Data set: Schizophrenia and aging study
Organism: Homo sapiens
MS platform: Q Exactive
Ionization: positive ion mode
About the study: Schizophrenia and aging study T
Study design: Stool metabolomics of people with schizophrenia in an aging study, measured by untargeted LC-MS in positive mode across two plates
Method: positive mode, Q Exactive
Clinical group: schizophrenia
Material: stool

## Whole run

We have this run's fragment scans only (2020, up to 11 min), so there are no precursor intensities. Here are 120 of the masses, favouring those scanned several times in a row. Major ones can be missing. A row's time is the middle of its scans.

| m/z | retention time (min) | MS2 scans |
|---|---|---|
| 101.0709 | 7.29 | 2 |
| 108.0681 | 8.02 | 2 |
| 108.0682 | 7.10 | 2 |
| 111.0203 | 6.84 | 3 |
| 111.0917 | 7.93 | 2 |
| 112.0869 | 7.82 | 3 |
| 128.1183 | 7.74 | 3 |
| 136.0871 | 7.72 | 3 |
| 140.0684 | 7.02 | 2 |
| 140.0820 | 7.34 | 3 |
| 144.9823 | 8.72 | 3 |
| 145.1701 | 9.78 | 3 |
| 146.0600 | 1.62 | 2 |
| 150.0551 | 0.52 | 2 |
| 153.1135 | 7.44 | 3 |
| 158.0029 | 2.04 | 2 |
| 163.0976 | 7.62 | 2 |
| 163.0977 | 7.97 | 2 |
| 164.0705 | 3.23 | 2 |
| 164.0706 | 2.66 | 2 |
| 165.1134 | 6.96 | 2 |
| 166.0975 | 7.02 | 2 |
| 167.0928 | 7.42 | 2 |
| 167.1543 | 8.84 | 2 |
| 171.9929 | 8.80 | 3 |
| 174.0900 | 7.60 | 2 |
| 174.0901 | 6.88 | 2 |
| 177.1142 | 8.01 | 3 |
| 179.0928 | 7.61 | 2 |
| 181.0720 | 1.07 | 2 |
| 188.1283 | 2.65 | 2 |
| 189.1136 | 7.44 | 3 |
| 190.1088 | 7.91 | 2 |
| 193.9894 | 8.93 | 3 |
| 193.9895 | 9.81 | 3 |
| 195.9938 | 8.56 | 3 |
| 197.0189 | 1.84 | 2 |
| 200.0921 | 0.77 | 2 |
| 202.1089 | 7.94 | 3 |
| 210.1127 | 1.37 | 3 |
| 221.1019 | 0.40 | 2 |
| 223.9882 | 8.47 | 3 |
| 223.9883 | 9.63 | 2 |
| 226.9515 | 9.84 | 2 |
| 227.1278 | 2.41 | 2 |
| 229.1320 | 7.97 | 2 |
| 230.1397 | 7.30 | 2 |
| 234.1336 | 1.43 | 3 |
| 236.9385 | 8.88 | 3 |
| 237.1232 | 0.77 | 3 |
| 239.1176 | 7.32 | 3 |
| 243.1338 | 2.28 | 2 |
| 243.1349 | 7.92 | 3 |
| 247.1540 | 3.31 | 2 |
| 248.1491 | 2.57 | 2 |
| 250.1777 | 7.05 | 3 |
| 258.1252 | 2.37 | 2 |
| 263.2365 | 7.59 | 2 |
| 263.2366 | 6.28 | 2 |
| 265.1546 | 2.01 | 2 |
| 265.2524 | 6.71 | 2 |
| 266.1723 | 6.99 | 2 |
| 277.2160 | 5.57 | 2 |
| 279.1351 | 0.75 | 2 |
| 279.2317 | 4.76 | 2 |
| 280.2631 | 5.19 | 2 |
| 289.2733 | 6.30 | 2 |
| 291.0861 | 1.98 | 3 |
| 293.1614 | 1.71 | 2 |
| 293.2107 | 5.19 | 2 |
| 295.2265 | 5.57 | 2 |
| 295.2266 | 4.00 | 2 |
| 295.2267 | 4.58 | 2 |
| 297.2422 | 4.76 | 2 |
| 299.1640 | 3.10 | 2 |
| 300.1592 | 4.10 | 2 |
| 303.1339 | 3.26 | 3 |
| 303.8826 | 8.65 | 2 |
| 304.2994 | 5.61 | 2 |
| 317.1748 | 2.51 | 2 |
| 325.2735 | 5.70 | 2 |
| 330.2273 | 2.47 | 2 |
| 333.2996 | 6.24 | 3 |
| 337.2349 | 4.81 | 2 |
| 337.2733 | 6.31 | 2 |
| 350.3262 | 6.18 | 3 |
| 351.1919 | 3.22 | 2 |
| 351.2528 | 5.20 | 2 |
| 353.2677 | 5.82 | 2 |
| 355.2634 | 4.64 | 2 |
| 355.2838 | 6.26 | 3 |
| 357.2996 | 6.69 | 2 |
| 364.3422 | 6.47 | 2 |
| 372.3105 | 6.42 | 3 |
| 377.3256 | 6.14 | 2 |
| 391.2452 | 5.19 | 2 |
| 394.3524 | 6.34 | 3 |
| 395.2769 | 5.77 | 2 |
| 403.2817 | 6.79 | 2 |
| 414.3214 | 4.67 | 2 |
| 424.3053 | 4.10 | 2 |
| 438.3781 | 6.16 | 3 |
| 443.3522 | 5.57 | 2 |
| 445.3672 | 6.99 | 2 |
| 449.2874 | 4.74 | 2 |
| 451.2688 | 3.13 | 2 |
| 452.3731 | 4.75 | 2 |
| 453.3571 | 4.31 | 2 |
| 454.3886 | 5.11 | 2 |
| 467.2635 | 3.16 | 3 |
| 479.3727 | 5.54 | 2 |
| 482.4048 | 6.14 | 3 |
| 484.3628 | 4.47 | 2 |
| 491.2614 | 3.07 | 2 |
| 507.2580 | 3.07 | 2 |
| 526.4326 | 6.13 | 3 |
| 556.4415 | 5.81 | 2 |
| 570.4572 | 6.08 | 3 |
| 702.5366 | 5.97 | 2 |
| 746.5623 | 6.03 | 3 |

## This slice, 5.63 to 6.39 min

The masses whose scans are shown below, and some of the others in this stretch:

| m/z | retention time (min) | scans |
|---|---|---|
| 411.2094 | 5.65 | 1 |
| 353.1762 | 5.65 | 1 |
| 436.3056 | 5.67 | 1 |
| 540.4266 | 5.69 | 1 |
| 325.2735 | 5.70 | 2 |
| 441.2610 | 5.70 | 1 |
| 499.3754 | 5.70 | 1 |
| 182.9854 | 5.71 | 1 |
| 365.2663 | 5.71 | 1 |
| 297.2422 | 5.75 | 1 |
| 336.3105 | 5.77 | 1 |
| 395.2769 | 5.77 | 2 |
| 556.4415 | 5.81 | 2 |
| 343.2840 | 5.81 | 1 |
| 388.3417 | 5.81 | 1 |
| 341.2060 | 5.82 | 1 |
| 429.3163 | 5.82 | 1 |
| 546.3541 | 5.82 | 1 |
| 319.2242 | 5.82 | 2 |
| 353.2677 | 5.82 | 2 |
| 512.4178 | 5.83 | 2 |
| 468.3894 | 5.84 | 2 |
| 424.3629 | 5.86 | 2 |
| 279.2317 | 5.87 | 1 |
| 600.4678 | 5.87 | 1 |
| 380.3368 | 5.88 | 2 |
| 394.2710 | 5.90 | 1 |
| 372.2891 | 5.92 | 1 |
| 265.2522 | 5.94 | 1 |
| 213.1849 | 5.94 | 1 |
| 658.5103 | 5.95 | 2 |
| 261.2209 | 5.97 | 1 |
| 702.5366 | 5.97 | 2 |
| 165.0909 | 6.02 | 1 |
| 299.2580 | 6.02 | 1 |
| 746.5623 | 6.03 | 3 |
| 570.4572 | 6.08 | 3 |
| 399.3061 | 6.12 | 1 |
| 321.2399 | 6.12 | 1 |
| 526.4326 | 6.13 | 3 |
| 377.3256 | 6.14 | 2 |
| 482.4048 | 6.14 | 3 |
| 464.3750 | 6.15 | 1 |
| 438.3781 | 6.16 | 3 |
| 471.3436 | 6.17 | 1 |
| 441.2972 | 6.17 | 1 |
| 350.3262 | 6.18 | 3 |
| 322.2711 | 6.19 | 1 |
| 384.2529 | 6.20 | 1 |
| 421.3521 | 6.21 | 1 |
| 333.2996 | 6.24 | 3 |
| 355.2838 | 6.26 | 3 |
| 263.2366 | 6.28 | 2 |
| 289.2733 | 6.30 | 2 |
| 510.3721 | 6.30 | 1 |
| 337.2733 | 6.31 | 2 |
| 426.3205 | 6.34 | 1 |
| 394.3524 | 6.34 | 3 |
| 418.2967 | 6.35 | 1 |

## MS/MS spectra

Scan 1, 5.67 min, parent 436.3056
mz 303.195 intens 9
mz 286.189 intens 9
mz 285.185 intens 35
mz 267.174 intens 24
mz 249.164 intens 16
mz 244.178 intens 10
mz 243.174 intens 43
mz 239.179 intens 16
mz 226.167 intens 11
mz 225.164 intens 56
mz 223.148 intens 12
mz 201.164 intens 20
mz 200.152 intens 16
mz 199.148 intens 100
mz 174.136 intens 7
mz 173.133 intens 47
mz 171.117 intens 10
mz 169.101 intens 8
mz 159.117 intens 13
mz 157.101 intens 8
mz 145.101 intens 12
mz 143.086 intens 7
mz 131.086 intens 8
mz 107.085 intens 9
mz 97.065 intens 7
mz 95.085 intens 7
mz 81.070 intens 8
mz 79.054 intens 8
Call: [M+NH4]+ of Simvastatin (C25H38O5); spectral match. CCC(C)(C)C(=O)OC1CC(C)C=C2C=CC(C)C(CCC3CC(O)CC(=O)O3)C21. Class: Organoheterocyclic compounds > Lactones.
Annotated peaks: 79.054 = C6H7+; 81.070 = C6H9+; 95.085 = C7H11+; 97.065 = C6H9O+; 107.085 = C8H11+; 131.086 = C10H11+; 143.086 = C11H11+; 145.101 = C11H13+; 157.101 = C12H13+; 159.117 = C12H15+; 169.101 = C13H13+; 171.117 = C13H15+; 173.133 = C13H17+; 199.148 = C15H19+; 201.164 = C15H21+; 223.148 = C17H19+; 225.164 = C17H21+; 239.179 = C18H23+; 243.174 = C17H23O+; 303.195 = C19H27O3+

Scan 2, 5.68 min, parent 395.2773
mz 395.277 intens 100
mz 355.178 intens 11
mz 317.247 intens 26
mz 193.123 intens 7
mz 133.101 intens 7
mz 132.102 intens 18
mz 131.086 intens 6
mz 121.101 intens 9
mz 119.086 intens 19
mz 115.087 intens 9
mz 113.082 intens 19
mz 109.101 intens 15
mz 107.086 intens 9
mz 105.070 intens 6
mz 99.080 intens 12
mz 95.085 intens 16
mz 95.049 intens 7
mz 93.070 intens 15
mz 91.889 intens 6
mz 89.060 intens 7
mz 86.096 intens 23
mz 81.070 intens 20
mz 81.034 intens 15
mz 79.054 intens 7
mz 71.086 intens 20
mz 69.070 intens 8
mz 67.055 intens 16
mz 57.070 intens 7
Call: Fragments with one fitting formula: 133.101 C10H13+, 132.102 C6H14NO2+, 131.086 C10H11+, 121.101 C9H13+, 119.086 C9H11+, 115.087 C5H11N2O+, 113.082 C4H9N4+, 109.101 C8H13+, 107.086 C8H11+, 105.070 C8H9+, 99.080 C6H11O+, 95.085 C7H11+, 95.049 C6H7O+, 93.070 C7H9+, 89.060 C4H9O2+, 86.096 C5H12N+, 81.070 C6H9+, 81.034 C5H5O+, 79.054 C6H7+, 71.086 C5H11+, 69.070 C5H9+, 67.055 C5H7+, 57.070 C4H9+. Often a marker: 89.060 (polyethylene glycol unit), 86.096 (leucine or isoleucine immonium); isomers are possible.

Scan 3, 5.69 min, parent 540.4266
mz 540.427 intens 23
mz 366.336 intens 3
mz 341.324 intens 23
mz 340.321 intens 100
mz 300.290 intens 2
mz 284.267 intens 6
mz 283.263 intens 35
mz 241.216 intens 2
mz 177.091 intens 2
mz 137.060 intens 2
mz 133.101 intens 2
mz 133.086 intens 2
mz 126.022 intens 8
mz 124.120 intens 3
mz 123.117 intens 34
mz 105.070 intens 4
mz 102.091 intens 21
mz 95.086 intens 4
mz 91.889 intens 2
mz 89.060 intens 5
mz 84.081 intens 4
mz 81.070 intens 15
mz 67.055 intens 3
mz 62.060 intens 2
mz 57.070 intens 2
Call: C31H58NO6+; most likely C31H57NO6 as [M+H]+. No structure assigned. Confidence 0.78. Likely class: Fatty Acyls.
Chance of each structure for C31H57NO6 [M+H]+: 0.23 CCCCCCCCCCCCCCCC(=O)OCCN1C(C)(C)CC(OC(=O)CCC(=O)O)CC1(C)C (in silico); 0.77 something else
Annotated peaks: 81.070 = C6H9+; 84.081 = C5H10N+; 95.086 = C7H11+; 102.091 = C5H12NO+; 105.070 = C8H9+; 123.117 = C9H15+; 283.263 = C18H35O2+; 340.321 = C21H42NO2+; 540.427 = C31H58NO6+ precursor

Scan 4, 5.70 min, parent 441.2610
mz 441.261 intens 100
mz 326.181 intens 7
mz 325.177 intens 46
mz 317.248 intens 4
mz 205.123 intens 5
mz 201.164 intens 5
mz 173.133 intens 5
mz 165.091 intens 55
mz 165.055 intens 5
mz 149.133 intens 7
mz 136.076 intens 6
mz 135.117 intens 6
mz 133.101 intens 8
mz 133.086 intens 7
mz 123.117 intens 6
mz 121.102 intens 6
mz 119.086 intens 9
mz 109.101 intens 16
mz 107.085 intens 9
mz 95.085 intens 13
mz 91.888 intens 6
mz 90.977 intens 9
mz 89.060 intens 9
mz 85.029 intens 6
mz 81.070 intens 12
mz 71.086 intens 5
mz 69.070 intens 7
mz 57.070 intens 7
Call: Elutes with scan 1, and together they fit one molecule, C25H38O5, as [M+NH4]+ there and [M+Na]+ here. So this ion is probably C25H38NaO5+.
Annotated peaks: 57.070 = C4H9+; 69.070 = C5H9+; 71.086 = C5H11+; 81.070 = C6H9+; 85.029 = C4H5O2+; 95.085 = C7H11+; 107.085 = C8H11+; 109.101 = C8H13+; 119.086 = C9H11+; 121.102 = C9H13+; 123.117 = C9H15+; 133.101 = C10H13+; 135.117 = C10H15+; 149.133 = C11H17+; 165.055 = C9H9O3+; 165.091 = C10H13O2+; 173.133 = C13H17+; 201.164 = C15H21+; 205.123 = C13H17O2+; 317.248 = C21H33O2+; 325.177 = C19H26NaO3+; 441.261 = C25H38NaO5+ precursor

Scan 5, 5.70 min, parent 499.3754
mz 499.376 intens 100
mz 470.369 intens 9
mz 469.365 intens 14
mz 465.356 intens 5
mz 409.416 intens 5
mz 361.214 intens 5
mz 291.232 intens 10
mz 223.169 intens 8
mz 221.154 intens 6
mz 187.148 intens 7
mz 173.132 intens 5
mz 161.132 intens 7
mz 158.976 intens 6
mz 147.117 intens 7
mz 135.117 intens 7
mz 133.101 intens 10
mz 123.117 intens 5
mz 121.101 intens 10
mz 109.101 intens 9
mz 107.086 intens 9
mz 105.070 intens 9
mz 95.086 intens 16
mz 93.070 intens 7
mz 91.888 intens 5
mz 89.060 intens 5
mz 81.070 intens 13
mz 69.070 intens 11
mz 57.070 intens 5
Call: Ion formula probably C30H52NaO4+. Confidence 0.59.
Annotated peaks: 57.070 = C4H9+; 69.070 = C5H9+; 81.070 = C6H9+; 93.070 = C7H9+; 95.086 = C7H11+; 105.070 = C8H9+; 107.086 = C8H11+; 109.101 = C8H13+; 121.101 = C9H13+; 123.117 = C9H15+; 133.101 = C10H13+; 135.117 = C10H15+; 147.117 = C11H15+; 161.132 = C12H17+; 173.132 = C13H17+; 187.148 = C14H19+; 221.154 = C14H21O2+; 223.169 = C14H23O2+; 291.232 = C19H31O2+; 469.365 = C29H50NaO3+ (loss of CH2O); 499.376 = C30H52NaO4+ precursor

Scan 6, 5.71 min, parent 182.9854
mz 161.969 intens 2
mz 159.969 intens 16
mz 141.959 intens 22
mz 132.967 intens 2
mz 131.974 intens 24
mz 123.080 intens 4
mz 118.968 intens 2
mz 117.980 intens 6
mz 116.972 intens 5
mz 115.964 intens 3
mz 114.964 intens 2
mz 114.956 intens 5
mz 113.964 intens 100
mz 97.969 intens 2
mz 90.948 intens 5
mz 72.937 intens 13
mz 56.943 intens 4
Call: Reads as inorganic or metal-containing ion. Confidence 0.80.

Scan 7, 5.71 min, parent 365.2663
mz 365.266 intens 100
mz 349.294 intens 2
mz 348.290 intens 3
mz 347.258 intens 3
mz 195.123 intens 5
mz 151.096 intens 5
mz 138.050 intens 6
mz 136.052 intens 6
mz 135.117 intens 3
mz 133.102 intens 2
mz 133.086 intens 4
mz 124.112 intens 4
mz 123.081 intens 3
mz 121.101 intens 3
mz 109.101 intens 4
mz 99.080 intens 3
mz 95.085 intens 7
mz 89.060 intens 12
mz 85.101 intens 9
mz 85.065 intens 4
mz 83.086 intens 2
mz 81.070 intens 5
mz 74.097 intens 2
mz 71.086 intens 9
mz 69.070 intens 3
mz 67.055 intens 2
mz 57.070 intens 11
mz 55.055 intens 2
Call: Fragments with one fitting formula: 151.096 C6H15O4+, 135.117 C10H15+, 133.086 C6H13O3+, 124.112 C8H14N+, 123.081 C8H11O+, 121.101 C9H13+, 109.101 C8H13+, 99.080 C6H11O+, 95.085 C7H11+, 89.060 C4H9O2+, 85.101 C6H13+, 85.065 C5H9O+, 83.086 C6H11+, 81.070 C6H9+, 74.097 C4H12N+, 71.086 C5H11+, 69.070 C5H9+, 67.055 C5H7+, 57.070 C4H9+, 55.055 C4H7+. Often a marker: 133.086 (polyethylene glycol unit), 89.060 (polyethylene glycol unit); isomers are possible.

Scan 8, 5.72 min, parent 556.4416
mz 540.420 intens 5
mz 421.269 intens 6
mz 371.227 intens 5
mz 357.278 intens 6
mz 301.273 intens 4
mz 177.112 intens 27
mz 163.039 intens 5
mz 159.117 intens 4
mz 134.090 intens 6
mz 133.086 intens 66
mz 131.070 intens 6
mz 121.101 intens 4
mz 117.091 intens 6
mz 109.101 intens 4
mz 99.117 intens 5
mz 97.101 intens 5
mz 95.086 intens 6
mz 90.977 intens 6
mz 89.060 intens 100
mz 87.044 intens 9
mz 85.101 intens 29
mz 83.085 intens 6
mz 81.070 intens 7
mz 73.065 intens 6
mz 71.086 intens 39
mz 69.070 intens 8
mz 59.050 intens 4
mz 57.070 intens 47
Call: Likely Octaethylene glycol monododecyl ether, CCCCCCCCCCCCOCCOCCOCCOCCOCCOCCOCCOCCO or a close isomer (C28H58O9, [M+NH4]+). Confidence 0.72. Likely class: Organooxygen compounds.
Annotated peaks: 57.070 = C4H9+; 69.070 = C5H9+; 71.086 = C5H11+; 73.065 = C4H9O+; 81.070 = C6H9+; 83.085 = C6H11+; 85.101 = C6H13+; 87.044 = C4H7O2+; 89.060 = C4H9O2+; 95.086 = C7H11+; 97.101 = C7H13+; 99.117 = C7H15+; 109.101 = C8H13+; 117.091 = C6H13O2+; 121.101 = C9H13+; 131.070 = C6H11O3+; 133.086 = C6H13O3+; 163.039 = C9H7O3+; 177.112 = C8H17O4+; 301.273 = C18H37O3+; 371.227 = C16H35O9+

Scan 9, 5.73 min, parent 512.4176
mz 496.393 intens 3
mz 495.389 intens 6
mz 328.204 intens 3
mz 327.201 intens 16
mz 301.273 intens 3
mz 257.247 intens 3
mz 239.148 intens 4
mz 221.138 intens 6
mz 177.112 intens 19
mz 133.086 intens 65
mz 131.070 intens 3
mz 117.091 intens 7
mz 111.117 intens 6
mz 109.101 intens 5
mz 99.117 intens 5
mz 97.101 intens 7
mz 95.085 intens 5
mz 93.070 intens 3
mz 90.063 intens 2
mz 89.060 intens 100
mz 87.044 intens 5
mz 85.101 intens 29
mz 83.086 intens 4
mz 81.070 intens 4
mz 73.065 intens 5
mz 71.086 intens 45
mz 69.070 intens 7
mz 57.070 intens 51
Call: [M+NH4]+ of C26H54O8; a weak lead is Dodecylheptaglycol, CCCCCCCCCCCCOCCOCCOCCOCCOCCOCCOCCO or something close to it. Confidence 0.53. Likely class: Organooxygen compounds.
Annotated peaks: 57.070 = C4H9+; 69.070 = C5H9+; 71.086 = C5H11+; 73.065 = C4H9O+; 85.101 = C6H13+; 87.044 = C4H7O2+; 89.060 = C4H9O2+; 95.085 = C7H11+; 97.101 = C7H13+; 99.117 = C7H15+; 109.101 = C8H13+; 111.117 = C8H15+; 117.091 = C6H13O2+; 133.086 = C6H13O3+; 177.112 = C8H17O4+; 221.138 = C10H21O5+; 239.148 = C10H23O6+; 327.201 = C14H31O8+; 495.389 = C26H55O8+ (loss of NH3)

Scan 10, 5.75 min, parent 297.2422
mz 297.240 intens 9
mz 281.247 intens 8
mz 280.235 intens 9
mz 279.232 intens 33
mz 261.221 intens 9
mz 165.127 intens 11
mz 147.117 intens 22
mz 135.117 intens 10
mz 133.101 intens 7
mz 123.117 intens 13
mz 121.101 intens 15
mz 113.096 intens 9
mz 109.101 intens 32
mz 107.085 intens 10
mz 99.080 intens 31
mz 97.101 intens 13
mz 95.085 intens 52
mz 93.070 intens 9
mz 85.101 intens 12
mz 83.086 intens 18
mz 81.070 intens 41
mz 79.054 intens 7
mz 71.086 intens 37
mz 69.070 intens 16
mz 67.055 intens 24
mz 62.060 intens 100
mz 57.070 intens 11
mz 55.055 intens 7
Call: Ion formula C18H33O3+; adduct and structure open. Confidence 1.00.
Annotated peaks: 55.055 = C4H7+; 57.070 = C4H9+; 67.055 = C5H7+; 69.070 = C5H9+; 71.086 = C5H11+; 79.054 = C6H7+; 81.070 = C6H9+; 83.086 = C6H11+; 85.101 = C6H13+; 93.070 = C7H9+; 95.085 = C7H11+; 97.101 = C7H13+; 99.080 = C6H11O+; 107.085 = C8H11+; 109.101 = C8H13+; 113.096 = C7H13O+; 121.101 = C9H13+; 123.117 = C9H15+; 133.101 = C10H13+; 135.117 = C10H15+; 147.117 = C11H15+; 165.127 = C11H17O+; 261.221 = C18H29O+ (loss of 2 H2O); 279.232 = C18H31O2+ (loss of H2O); 297.240 = C18H33O3+ precursor

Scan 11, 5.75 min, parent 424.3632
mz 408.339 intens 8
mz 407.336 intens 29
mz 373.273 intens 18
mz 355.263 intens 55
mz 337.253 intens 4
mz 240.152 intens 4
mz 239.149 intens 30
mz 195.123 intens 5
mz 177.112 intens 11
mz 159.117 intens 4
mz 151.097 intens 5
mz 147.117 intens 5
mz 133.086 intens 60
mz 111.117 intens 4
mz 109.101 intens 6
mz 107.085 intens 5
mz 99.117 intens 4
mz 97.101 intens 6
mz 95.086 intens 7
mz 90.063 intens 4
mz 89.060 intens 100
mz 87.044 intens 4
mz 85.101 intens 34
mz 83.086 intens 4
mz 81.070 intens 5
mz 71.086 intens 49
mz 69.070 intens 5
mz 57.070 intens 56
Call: Likely Laureth-5, CCCCCCCCCCCCOCCOCCOCCOCCOCCO or a close isomer (C22H46O6, [M+NH4]+). Confidence 0.74. Likely class: Organooxygen compounds.
Annotated peaks: 57.070 = C4H9+; 69.070 = C5H9+; 71.086 = C5H11+; 81.070 = C6H9+; 83.086 = C6H11+; 85.101 = C6H13+; 95.086 = C7H11+; 97.101 = C7H13+; 107.085 = C8H11+; 109.101 = C8H13+; 111.117 = C8H15+; 147.117 = C11H15+; 151.097 = C6H15O4+; 195.123 = C8H19O5+; 239.149 = C10H23O6+; 407.336 = C22H47O6+ (loss of NH3)

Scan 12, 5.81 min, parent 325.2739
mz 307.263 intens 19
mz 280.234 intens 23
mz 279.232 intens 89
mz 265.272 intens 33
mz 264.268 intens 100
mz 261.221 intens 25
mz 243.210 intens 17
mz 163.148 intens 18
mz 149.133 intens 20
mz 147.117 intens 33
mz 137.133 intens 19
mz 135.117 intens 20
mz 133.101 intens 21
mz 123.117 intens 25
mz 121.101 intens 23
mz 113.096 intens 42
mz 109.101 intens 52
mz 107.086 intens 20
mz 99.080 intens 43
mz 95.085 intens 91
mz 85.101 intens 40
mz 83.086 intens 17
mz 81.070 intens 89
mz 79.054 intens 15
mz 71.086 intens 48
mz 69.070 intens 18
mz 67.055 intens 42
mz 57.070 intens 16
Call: Ion formula C20H37O3+; adduct and structure open. Confidence 0.99.
Annotated peaks: 57.070 = C4H9+; 67.055 = C5H7+; 69.070 = C5H9+; 71.086 = C5H11+; 79.054 = C6H7+; 81.070 = C6H9+; 83.086 = C6H11+; 85.101 = C6H13+; 95.085 = C7H11+; 99.080 = C6H11O+; 107.086 = C8H11+; 109.101 = C8H13+; 113.096 = C7H13O+; 121.101 = C9H13+; 123.117 = C9H15+; 133.101 = C10H13+; 135.117 = C10H15+; 137.133 = C10H17+; 147.117 = C11H15+; 149.133 = C11H17+; 163.148 = C12H19+; 243.210 = C18H27+; 261.221 = C18H29O+; 279.232 = C18H31O2+ (loss of C2H6O); 307.263 = C20H35O2+ (loss of H2O)

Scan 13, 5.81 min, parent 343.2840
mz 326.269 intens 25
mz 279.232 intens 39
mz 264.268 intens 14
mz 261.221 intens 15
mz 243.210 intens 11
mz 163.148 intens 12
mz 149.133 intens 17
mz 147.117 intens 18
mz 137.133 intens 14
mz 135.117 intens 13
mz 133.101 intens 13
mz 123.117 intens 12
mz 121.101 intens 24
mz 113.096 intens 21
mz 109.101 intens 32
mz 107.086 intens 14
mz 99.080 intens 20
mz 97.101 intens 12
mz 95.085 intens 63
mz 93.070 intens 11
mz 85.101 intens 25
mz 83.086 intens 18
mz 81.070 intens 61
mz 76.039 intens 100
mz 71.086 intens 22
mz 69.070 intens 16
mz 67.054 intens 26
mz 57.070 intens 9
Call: Ion formula C20H39O4+; adduct and structure open. Confidence 1.00. Likely class: Fatty Acyls.
Annotated peaks: 57.070 = C4H9+; 67.054 = C5H7+; 69.070 = C5H9+; 71.086 = C5H11+; 81.070 = C6H9+; 83.086 = C6H11+; 85.101 = C6H13+; 93.070 = C7H9+; 95.085 = C7H11+; 97.101 = C7H13+; 99.080 = C6H11O+; 107.086 = C8H11+; 109.101 = C8H13+; 113.096 = C7H13O+; 121.101 = C9H13+; 123.117 = C9H15+; 133.101 = C10H13+; 135.117 = C10H15+; 137.133 = C10H17+; 147.117 = C11H15+; 149.133 = C11H17+; 163.148 = C12H19+; 243.210 = C18H27+; 261.221 = C18H29O+; 279.232 = C18H31O2+

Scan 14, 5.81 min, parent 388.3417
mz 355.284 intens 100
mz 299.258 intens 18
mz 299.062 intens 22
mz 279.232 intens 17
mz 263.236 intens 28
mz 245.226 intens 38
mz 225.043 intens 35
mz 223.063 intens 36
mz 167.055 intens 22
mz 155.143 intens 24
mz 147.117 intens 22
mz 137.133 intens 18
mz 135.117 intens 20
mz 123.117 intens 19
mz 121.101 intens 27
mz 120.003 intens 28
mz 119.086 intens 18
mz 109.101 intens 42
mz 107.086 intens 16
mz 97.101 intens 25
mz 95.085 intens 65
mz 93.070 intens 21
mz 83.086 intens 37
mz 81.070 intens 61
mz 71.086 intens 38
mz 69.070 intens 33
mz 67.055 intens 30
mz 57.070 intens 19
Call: Ion formula probably C22H46NO4+. Another ion of the same compound would help confirm this. Confidence 0.64.
Annotated peaks: 57.070 = C4H9+; 67.055 = C5H7+; 69.070 = C5H9+; 71.086 = C5H11+; 81.070 = C6H9+; 83.086 = C6H11+; 93.070 = C7H9+; 95.085 = C7H11+; 97.101 = C7H13+; 107.086 = C8H11+; 109.101 = C8H13+; 119.086 = C9H11+; 121.101 = C9H13+; 123.117 = C9H15+; 135.117 = C10H15+; 137.133 = C10H17+; 147.117 = C11H15+; 155.143 = C10H19O+; 299.258 = C18H35O3+ (loss of C4H11NO)

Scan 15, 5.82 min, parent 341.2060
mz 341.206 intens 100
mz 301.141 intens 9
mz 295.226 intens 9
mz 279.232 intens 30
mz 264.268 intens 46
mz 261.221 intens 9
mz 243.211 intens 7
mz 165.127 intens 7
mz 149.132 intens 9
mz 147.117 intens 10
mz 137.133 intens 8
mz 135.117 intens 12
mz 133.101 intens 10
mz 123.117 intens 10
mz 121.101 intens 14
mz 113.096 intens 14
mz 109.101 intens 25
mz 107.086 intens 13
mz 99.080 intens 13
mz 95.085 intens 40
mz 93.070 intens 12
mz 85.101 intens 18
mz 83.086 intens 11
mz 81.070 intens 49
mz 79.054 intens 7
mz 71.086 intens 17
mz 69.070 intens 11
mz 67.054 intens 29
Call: Fragments with one fitting formula: 165.127 C11H17O+, 149.132 C11H17+, 147.117 C11H15+, 137.133 C10H17+, 135.117 C10H15+, 133.101 C10H13+, 123.117 C9H15+, 121.101 C9H13+, 113.096 C7H13O+, 109.101 C8H13+, 107.086 C8H11+, 99.080 C6H11O+, 95.085 C7H11+, 93.070 C7H9+, 85.101 C6H13+, 83.086 C6H11+, 81.070 C6H9+, 79.054 C6H7+, 71.086 C5H11+, 69.070 C5H9+, 67.054 C5H7+.

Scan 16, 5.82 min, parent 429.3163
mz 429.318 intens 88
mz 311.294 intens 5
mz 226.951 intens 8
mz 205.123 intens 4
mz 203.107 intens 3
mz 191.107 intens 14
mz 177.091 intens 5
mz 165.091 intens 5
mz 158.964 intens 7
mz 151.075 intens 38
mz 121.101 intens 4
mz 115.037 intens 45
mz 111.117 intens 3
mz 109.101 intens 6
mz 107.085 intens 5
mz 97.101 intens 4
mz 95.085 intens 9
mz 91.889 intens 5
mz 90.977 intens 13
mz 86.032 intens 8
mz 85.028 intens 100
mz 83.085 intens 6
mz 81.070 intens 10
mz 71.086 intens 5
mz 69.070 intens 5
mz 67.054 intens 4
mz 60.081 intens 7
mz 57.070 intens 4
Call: Fragments with one fitting formula: 165.091 C10H13O2+, 151.075 C9H11O2+, 109.101 C8H13+, 95.085 C7H11+, 85.028 C4H5O2+, 83.085 C6H11+, 81.070 C6H9+, 71.086 C5H11+, 69.070 C5H9+, 60.081 C3H10N+. Often a marker: 85.028 (the acylcarnitine marker); isomers are possible.

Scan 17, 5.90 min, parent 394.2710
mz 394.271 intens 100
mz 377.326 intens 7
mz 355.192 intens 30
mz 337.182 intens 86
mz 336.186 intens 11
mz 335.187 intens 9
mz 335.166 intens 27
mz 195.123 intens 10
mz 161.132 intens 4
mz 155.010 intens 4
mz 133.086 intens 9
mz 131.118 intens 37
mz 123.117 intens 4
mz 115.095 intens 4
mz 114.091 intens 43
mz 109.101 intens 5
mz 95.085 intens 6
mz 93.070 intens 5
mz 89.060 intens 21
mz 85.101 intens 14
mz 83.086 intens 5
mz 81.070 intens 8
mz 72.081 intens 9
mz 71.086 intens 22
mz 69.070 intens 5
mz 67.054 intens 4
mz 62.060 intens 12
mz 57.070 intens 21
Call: Ion formula C24H37NNaO2+; adduct and structure open. Another ion of the same compound would help confirm this.

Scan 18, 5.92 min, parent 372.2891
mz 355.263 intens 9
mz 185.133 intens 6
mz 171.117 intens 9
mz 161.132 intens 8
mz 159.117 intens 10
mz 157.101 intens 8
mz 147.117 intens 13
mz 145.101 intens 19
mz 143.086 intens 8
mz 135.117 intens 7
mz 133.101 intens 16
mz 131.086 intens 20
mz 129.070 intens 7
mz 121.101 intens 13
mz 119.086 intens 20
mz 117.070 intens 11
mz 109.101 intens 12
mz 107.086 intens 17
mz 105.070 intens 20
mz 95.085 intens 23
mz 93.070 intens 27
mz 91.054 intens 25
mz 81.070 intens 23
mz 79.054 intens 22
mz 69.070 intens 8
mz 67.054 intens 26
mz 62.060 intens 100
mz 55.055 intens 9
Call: N-acylethanolamine; NAE 22:6; C24H37NO2; [M+H]+.
Annotated peaks: 55.055 = C4H7+; 62.060 = C2H8NO+; 67.054 = C5H7+; 69.070 = C5H9+; 79.054 = C6H7+; 81.070 = C6H9+; 91.054 = C7H7+; 93.070 = C7H9+; 95.085 = C7H11+; 105.070 = C8H9+; 107.086 = C8H11+; 109.101 = C8H13+; 117.070 = C9H9+; 119.086 = C9H11+; 121.101 = C9H13+; 129.070 = C10H9+; 131.086 = C10H11+; 133.101 = C10H13+; 135.117 = C10H15+; 143.086 = C11H11+; 145.101 = C11H13+; 147.117 = C11H15+; 157.101 = C12H13+; 159.117 = C12H15+; 161.132 = C12H17+; 171.117 = C13H15+; 185.133 = C14H17+; 355.263 = C24H35O2+ (loss of NH3)

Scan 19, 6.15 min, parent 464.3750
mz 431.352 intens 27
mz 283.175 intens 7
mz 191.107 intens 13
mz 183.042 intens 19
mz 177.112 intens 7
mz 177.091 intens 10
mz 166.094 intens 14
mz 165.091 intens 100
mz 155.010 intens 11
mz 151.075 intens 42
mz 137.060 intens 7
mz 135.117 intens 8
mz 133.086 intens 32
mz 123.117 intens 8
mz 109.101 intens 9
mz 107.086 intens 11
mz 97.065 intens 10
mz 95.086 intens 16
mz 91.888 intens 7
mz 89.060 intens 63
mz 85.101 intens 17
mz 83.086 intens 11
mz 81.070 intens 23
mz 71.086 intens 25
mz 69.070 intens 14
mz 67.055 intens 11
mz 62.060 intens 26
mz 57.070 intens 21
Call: Fragments with one fitting formula: 165.091 C10H13O2+, 151.075 C9H11O2+, 137.060 C8H9O2+, 135.117 C10H15+, 133.086 C6H13O3+, 123.117 C9H15+, 109.101 C8H13+, 107.086 C8H11+, 97.065 C6H9O+, 95.086 C7H11+, 89.060 C4H9O2+, 85.101 C6H13+, 83.086 C6H11+, 81.070 C6H9+, 71.086 C5H11+, 69.070 C5H9+, 67.055 C5H7+, 62.060 C2H8NO+, 57.070 C4H9+. Often a marker: 133.086 (polyethylene glycol unit), 89.060 (polyethylene glycol unit); isomers are possible.

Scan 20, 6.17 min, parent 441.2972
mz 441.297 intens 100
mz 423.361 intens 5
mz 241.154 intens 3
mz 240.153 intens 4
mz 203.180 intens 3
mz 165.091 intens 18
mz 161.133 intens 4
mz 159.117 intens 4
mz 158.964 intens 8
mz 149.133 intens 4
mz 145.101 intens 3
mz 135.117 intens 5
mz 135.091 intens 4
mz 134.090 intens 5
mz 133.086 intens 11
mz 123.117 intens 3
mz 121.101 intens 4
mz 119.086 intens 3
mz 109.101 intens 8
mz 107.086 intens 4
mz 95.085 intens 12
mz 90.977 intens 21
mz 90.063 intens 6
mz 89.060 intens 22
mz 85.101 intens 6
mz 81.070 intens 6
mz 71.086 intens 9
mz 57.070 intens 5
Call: C26H42NaO4+; most likely C26H42O4 as [M+Na]+. No structure assigned. Confidence 0.75.
Chance of each structure for C26H42O4 [M+Na]+: 0.38 11'-Carboxy-alpha-chromanol, Cc1c(C)c2c(c(C)c1O)CCC(C)(CCCC(C)CCCC(C)CCC(=O)O)O2; 0.05 CCCCCCCCCCCCOC(=O)C1(C)CCc2c(C)c(O)c(C)c(C)c2O1; 0.57 something else
Annotated peaks: 57.070 = C4H9+; 71.086 = C5H11+; 81.070 = C6H9+; 85.101 = C6H13+; 95.085 = C7H11+; 107.086 = C8H11+; 109.101 = C8H13+; 119.086 = C9H11+; 121.101 = C9H13+; 123.117 = C9H15+; 135.117 = C10H15+; 145.101 = C11H13+; 149.133 = C11H17+; 159.117 = C12H15+; 161.133 = C12H17+; 165.091 = C10H13O2+; 203.180 = C15H23+; 441.297 = C26H42NaO4+ precursor

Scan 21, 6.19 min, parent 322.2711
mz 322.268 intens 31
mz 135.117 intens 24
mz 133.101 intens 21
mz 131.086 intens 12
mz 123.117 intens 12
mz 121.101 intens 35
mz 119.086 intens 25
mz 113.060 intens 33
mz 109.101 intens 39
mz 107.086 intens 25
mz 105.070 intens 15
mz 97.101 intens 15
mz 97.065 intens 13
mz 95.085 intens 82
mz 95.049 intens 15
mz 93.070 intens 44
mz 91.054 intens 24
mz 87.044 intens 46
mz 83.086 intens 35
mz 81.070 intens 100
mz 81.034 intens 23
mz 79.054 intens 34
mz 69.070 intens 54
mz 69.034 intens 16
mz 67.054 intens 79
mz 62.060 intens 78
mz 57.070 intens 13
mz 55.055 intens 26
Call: Likely Palmitoylethanolamide, CCCCCCCCCCCCCCCC(=O)NCCO or a close isomer (C18H37NO2, [M+Na]+). Confidence 0.71. Likely class: Organonitrogen compounds. Another ion of the same compound would help confirm this.
Annotated peaks: 55.055 = C4H7+; 57.070 = C4H9+; 62.060 = C2H8NO+; 67.054 = C5H7+; 69.034 = C4H5O+; 69.070 = C5H9+; 79.054 = C6H7+; 81.034 = C5H5O+; 81.070 = C6H9+; 83.086 = C6H11+; 87.044 = C4H7O2+; 91.054 = C7H7+; 93.070 = C7H9+; 95.049 = C6H7O+; 95.085 = C7H11+; 97.065 = C6H9O+; 97.101 = C7H13+; 105.070 = C8H9+; 107.086 = C8H11+; 109.101 = C8H13+; 113.060 = C6H9O2+; 119.086 = C9H11+; 121.101 = C9H13+; 123.117 = C9H15+; 133.101 = C10H13+; 135.117 = C10H15+; 322.268 = C18H37NNaO2+ precursor

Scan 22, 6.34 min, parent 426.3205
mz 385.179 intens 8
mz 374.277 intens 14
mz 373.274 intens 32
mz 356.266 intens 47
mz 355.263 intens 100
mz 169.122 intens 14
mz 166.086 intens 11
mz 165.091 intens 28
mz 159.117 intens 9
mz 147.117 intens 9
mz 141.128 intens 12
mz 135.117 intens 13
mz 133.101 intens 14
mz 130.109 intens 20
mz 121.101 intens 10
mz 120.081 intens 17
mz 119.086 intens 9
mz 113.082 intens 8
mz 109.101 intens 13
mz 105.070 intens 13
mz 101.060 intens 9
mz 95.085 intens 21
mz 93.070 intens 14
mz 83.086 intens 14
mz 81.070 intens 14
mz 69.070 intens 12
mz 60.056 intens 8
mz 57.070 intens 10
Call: Ion formula probably C24H44NO5+. Confidence 0.66. Likely class: Steroids and steroid derivatives.
Chance of each structure for C24H40O5 [M+NH4]+: 0.10 cholic acid, CC(CCC(=O)O)C1CCC2C3C(O)CC4CC(O)CCC4(C)C3CC(O)C12C; 0.04 3a,7a,14a-(OH)3-5b-cholanic acid, CC(CCC(=O)O)C1CCC2(O)C3C(O)CC4CC(O)CCC4(C)C3CCC12C; 0.04 avicholic acid, CC(CCC(=O)O)C1C(O)CC2C3C(O)CC4CC(O)CCC4(C)C3CCC21C; 0.82 something else
Annotated peaks: 57.070 = C4H9+; 69.070 = C5H9+; 81.070 = C6H9+; 83.086 = C6H11+; 93.070 = C7H9+; 95.085 = C7H11+; 101.060 = C5H9O2+; 105.070 = C8H9+; 109.101 = C8H13+; 119.086 = C9H11+; 121.101 = C9H13+; 133.101 = C10H13+; 135.117 = C10H15+; 141.128 = C9H17O+; 147.117 = C11H15+; 159.117 = C12H15+; 165.091 = C10H13O2+; 166.086 = C9H12NO2+; 169.122 = C10H17O2+; 355.263 = C24H35O2+; 373.274 = C24H37O3+ (loss of 2 H2O + NH3)

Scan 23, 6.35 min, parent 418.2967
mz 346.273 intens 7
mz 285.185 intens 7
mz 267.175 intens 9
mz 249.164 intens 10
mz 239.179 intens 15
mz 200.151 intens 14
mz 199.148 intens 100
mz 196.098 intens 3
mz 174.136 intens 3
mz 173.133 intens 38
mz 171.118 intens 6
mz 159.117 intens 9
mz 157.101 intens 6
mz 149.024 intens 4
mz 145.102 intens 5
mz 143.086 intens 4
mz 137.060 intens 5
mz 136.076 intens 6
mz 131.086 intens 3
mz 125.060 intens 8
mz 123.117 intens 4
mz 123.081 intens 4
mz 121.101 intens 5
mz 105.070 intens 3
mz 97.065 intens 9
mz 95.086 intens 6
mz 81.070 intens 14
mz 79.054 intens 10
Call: Fragments with one fitting formula: 173.133 C13H17+, 159.117 C12H15+, 157.101 C12H13+, 136.076 C8H10NO+, 125.060 C7H9O2+, 121.101 C9H13+, 97.065 C6H9O+, 95.086 C7H11+, 81.070 C6H9+, 79.054 C6H7+.

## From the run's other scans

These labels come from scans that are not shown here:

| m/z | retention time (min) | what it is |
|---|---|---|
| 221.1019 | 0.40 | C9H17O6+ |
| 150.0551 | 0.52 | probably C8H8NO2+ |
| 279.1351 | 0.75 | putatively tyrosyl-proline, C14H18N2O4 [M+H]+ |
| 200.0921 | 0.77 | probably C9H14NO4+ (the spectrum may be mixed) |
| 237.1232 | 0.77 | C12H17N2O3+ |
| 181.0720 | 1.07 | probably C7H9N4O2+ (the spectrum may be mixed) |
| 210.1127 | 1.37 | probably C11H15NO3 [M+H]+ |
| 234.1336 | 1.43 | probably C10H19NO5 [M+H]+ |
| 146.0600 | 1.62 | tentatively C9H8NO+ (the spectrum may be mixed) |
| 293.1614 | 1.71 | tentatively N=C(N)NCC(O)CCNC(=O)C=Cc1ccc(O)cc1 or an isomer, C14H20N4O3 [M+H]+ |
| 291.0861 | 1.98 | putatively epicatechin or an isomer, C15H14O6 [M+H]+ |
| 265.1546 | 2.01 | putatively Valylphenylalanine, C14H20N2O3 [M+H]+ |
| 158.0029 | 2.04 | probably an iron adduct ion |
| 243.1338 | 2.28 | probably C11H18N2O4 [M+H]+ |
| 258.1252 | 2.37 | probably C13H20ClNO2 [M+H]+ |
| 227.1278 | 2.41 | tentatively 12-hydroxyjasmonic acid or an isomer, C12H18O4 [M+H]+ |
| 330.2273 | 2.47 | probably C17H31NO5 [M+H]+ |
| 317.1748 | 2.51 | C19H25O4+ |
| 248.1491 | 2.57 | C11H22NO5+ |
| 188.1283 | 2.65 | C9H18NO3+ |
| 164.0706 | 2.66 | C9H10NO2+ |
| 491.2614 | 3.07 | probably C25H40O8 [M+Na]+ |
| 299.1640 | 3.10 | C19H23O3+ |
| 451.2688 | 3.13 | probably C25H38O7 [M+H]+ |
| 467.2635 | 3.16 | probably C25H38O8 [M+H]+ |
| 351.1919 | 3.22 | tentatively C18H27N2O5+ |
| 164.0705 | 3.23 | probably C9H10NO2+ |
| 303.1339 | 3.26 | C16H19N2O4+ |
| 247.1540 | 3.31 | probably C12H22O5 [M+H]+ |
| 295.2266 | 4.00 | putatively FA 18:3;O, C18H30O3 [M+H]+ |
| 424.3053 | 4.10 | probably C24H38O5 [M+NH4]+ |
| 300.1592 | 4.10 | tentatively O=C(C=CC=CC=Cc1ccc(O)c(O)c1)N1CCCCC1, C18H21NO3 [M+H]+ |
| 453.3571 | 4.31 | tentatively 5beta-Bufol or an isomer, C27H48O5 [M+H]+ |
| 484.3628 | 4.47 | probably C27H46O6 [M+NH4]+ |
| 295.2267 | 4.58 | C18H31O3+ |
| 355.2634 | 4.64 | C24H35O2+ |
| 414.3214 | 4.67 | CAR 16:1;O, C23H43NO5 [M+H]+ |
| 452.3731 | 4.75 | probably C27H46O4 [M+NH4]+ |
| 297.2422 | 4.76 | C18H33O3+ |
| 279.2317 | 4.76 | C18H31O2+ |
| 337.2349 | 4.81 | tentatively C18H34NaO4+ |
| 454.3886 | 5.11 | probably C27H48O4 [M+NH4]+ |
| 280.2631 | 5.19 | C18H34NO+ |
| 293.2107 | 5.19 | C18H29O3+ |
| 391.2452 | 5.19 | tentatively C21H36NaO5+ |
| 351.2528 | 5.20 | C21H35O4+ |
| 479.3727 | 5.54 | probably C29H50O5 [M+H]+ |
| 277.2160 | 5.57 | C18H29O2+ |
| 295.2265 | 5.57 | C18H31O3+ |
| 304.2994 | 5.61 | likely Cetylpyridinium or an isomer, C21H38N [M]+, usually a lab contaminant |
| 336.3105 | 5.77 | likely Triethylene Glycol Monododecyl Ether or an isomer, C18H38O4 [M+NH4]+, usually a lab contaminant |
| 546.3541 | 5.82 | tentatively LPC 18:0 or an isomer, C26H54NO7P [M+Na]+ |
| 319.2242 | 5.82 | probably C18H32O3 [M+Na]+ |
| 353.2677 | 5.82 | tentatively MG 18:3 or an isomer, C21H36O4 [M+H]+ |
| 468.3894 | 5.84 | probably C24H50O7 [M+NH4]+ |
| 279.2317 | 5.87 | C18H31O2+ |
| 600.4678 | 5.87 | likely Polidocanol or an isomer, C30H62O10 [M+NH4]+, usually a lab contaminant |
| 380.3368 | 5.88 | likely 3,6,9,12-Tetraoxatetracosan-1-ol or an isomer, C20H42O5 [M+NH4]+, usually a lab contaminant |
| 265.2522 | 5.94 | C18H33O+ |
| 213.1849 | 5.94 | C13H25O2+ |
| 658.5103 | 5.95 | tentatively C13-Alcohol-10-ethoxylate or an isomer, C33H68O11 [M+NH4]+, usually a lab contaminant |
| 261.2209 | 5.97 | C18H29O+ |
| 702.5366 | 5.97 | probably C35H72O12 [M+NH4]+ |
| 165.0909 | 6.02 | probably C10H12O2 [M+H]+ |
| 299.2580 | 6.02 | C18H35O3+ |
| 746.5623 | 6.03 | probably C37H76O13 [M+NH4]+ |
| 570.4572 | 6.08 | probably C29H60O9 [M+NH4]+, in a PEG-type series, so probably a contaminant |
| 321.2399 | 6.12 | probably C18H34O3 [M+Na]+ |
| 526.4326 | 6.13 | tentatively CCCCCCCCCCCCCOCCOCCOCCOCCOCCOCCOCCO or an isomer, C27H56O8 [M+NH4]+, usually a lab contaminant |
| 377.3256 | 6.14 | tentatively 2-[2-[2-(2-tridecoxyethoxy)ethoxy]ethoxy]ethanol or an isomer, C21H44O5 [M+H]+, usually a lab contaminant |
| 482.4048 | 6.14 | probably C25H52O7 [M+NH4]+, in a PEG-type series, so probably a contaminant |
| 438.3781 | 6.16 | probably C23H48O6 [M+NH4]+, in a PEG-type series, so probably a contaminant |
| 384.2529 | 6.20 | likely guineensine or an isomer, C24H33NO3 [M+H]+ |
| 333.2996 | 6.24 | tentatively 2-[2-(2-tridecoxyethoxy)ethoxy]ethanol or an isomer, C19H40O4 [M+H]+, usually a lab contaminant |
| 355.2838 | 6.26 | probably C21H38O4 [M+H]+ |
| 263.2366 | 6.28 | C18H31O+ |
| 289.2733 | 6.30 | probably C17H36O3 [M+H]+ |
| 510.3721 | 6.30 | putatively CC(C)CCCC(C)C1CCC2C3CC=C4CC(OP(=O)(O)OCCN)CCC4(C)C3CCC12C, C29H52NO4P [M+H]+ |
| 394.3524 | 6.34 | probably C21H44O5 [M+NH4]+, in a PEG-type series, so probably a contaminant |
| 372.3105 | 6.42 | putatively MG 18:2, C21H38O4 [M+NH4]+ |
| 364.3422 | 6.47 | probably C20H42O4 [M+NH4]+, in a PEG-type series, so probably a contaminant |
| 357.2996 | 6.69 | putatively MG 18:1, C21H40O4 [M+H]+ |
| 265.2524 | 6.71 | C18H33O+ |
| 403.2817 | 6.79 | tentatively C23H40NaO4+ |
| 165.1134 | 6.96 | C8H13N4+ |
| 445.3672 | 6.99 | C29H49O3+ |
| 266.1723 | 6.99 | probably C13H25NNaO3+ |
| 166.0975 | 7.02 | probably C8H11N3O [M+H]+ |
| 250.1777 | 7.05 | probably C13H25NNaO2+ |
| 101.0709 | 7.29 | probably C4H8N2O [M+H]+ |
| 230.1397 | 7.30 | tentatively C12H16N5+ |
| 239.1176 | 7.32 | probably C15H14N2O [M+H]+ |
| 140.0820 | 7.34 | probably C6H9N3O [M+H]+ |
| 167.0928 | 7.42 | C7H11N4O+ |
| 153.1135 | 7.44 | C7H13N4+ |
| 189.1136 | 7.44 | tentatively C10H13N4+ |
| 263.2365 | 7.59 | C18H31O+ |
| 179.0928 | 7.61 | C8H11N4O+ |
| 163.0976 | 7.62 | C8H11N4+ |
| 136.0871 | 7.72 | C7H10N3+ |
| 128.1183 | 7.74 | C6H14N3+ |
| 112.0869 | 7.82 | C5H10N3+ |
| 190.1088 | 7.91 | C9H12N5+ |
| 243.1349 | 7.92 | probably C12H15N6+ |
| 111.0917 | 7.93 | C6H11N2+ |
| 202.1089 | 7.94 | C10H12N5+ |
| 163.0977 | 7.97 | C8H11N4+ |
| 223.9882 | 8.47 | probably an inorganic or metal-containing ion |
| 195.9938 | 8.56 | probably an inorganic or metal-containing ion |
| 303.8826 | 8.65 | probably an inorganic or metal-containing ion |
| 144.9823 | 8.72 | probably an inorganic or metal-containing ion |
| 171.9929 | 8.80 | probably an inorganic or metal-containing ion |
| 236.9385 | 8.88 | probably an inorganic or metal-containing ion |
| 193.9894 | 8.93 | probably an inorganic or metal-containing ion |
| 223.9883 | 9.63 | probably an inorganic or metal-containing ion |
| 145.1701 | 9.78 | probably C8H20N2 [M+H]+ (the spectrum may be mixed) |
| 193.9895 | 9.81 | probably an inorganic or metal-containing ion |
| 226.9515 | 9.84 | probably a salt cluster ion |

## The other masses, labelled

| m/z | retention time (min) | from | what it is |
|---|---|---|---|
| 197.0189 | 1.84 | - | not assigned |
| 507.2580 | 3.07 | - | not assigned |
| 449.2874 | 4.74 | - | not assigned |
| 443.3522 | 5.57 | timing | probably [M+H-2H2O]+ of the molecule that gives 479.3727 (C29H50O5) |
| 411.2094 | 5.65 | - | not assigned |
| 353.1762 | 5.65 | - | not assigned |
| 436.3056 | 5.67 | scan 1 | putatively Simvastatin, C25H38O5 [M+NH4]+ |
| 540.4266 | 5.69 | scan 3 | probably C31H57NO6 [M+H]+ |
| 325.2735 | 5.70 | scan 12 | C20H37O3+ |
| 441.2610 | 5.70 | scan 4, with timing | probably [M+Na]+ of the molecule that gives 436.3056 (putatively Simvastatin) |
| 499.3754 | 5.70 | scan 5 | tentatively C30H52NaO4+ |
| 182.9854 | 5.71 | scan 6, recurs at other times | probably an inorganic or metal-containing ion (perhaps background, or a peak's tail) |
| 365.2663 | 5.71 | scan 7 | not assigned |
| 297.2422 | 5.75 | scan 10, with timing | probably [M+H]+ of the molecule that gives 319.2242 (C18H32O3) |
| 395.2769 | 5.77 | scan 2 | not assigned |
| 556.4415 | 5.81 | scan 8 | likely Octaethylene glycol monododecyl ether or an isomer, C28H58O9 [M+NH4]+, usually a lab contaminant |
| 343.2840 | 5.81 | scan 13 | C20H39O4+ |
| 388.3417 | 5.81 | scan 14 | tentatively C22H46NO4+ |
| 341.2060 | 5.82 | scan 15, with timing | probably [M+2Na-H]+ of the molecule that gives 319.2242 (C18H32O3) |
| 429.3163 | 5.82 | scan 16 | not assigned |
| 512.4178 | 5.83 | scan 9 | tentatively Dodecylheptaglycol or an isomer, C26H54O8 [M+NH4]+, usually a lab contaminant |
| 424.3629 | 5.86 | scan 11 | likely Laureth-5 or an isomer, C22H46O6 [M+NH4]+, usually a lab contaminant |
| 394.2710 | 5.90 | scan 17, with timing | probably [M+Na]+ of the molecule that gives 372.2891 (NAE 22:6) |
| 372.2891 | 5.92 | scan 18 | NAE 22:6, C24H37NO2 [M+H]+ |
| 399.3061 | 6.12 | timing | probably [M+Na]+ of the molecule that gives 377.3256 (C21H44O5), usually a lab contaminant |
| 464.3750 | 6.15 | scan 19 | not assigned |
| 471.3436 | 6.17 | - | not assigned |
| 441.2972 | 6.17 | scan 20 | probably C26H42O4 [M+Na]+ |
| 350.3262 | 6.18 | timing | probably [M+NH4]+ of the molecule that gives 333.2996 (tentatively 2-[2-(2-tridecoxyethoxy)ethoxy]ethanol or an isomer), usually a lab contaminant |
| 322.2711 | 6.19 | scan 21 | likely Palmitoylethanolamide or an isomer, C18H37NO2 [M+Na]+ |
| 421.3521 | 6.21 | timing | probably [M+H]+ of the molecule that gives 438.3781 (C23H48O6), in a PEG-type series, so probably a contaminant |
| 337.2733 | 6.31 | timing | probably [M+H-H2O]+ of the molecule that gives 355.2838 (C21H38O4) |
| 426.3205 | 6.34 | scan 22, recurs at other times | tentatively C24H44NO5+ (perhaps background, or a peak's tail) |
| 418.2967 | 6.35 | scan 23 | not assigned |
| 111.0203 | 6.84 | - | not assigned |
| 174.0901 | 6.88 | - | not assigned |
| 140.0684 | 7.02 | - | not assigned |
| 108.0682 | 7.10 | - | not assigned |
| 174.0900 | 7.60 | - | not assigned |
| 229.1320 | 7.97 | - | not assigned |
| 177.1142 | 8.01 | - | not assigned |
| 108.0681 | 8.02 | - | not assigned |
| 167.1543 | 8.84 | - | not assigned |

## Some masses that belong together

- At 5.54 min, 2 masses probably come from one molecule, C29H50O5: 479.3727 [M+H]+ and 443.3522 [M+H-2H2O]+.
- At 5.67 min, 2 masses probably come from one molecule, putatively Simvastatin (C25H38O5): 436.3056 [M+NH4]+ and 441.2610 [M+Na]+.
- At 5.82 min, 3 masses probably come from one molecule, C18H32O3: 319.2242 [M+Na]+, 297.2422 [M+H]+ and 341.2060 [M+2Na-H]+.
- At 5.92 min, 2 masses probably come from one molecule, NAE 22:6 (C24H37NO2): 372.2891 [M+H]+ and 394.2710 [M+Na]+.
- At 6.14 min, 2 masses probably come from one molecule, tentatively 2-[2-[2-(2-tridecoxyethoxy)ethoxy]ethoxy]ethanol or an isomer (C21H44O5), usually a lab contaminant: 377.3256 [M+H]+ and 399.3061 [M+Na]+.
- At 6.16 min, 2 masses probably come from one molecule, C23H48O6, in a PEG-type series, so probably a contaminant: 438.3781 [M+NH4]+ and 421.3521 [M+H]+.
- At 6.24 min, 2 masses probably come from one molecule, tentatively 2-[2-(2-tridecoxyethoxy)ethoxy]ethanol or an isomer (C19H40O4), usually a lab contaminant: 333.2996 [M+H]+ and 350.3262 [M+NH4]+.
- At 6.26 min, 2 masses probably come from one molecule, C21H38O4: 355.2838 [M+H]+ and 337.2733 [M+H-H2O]+.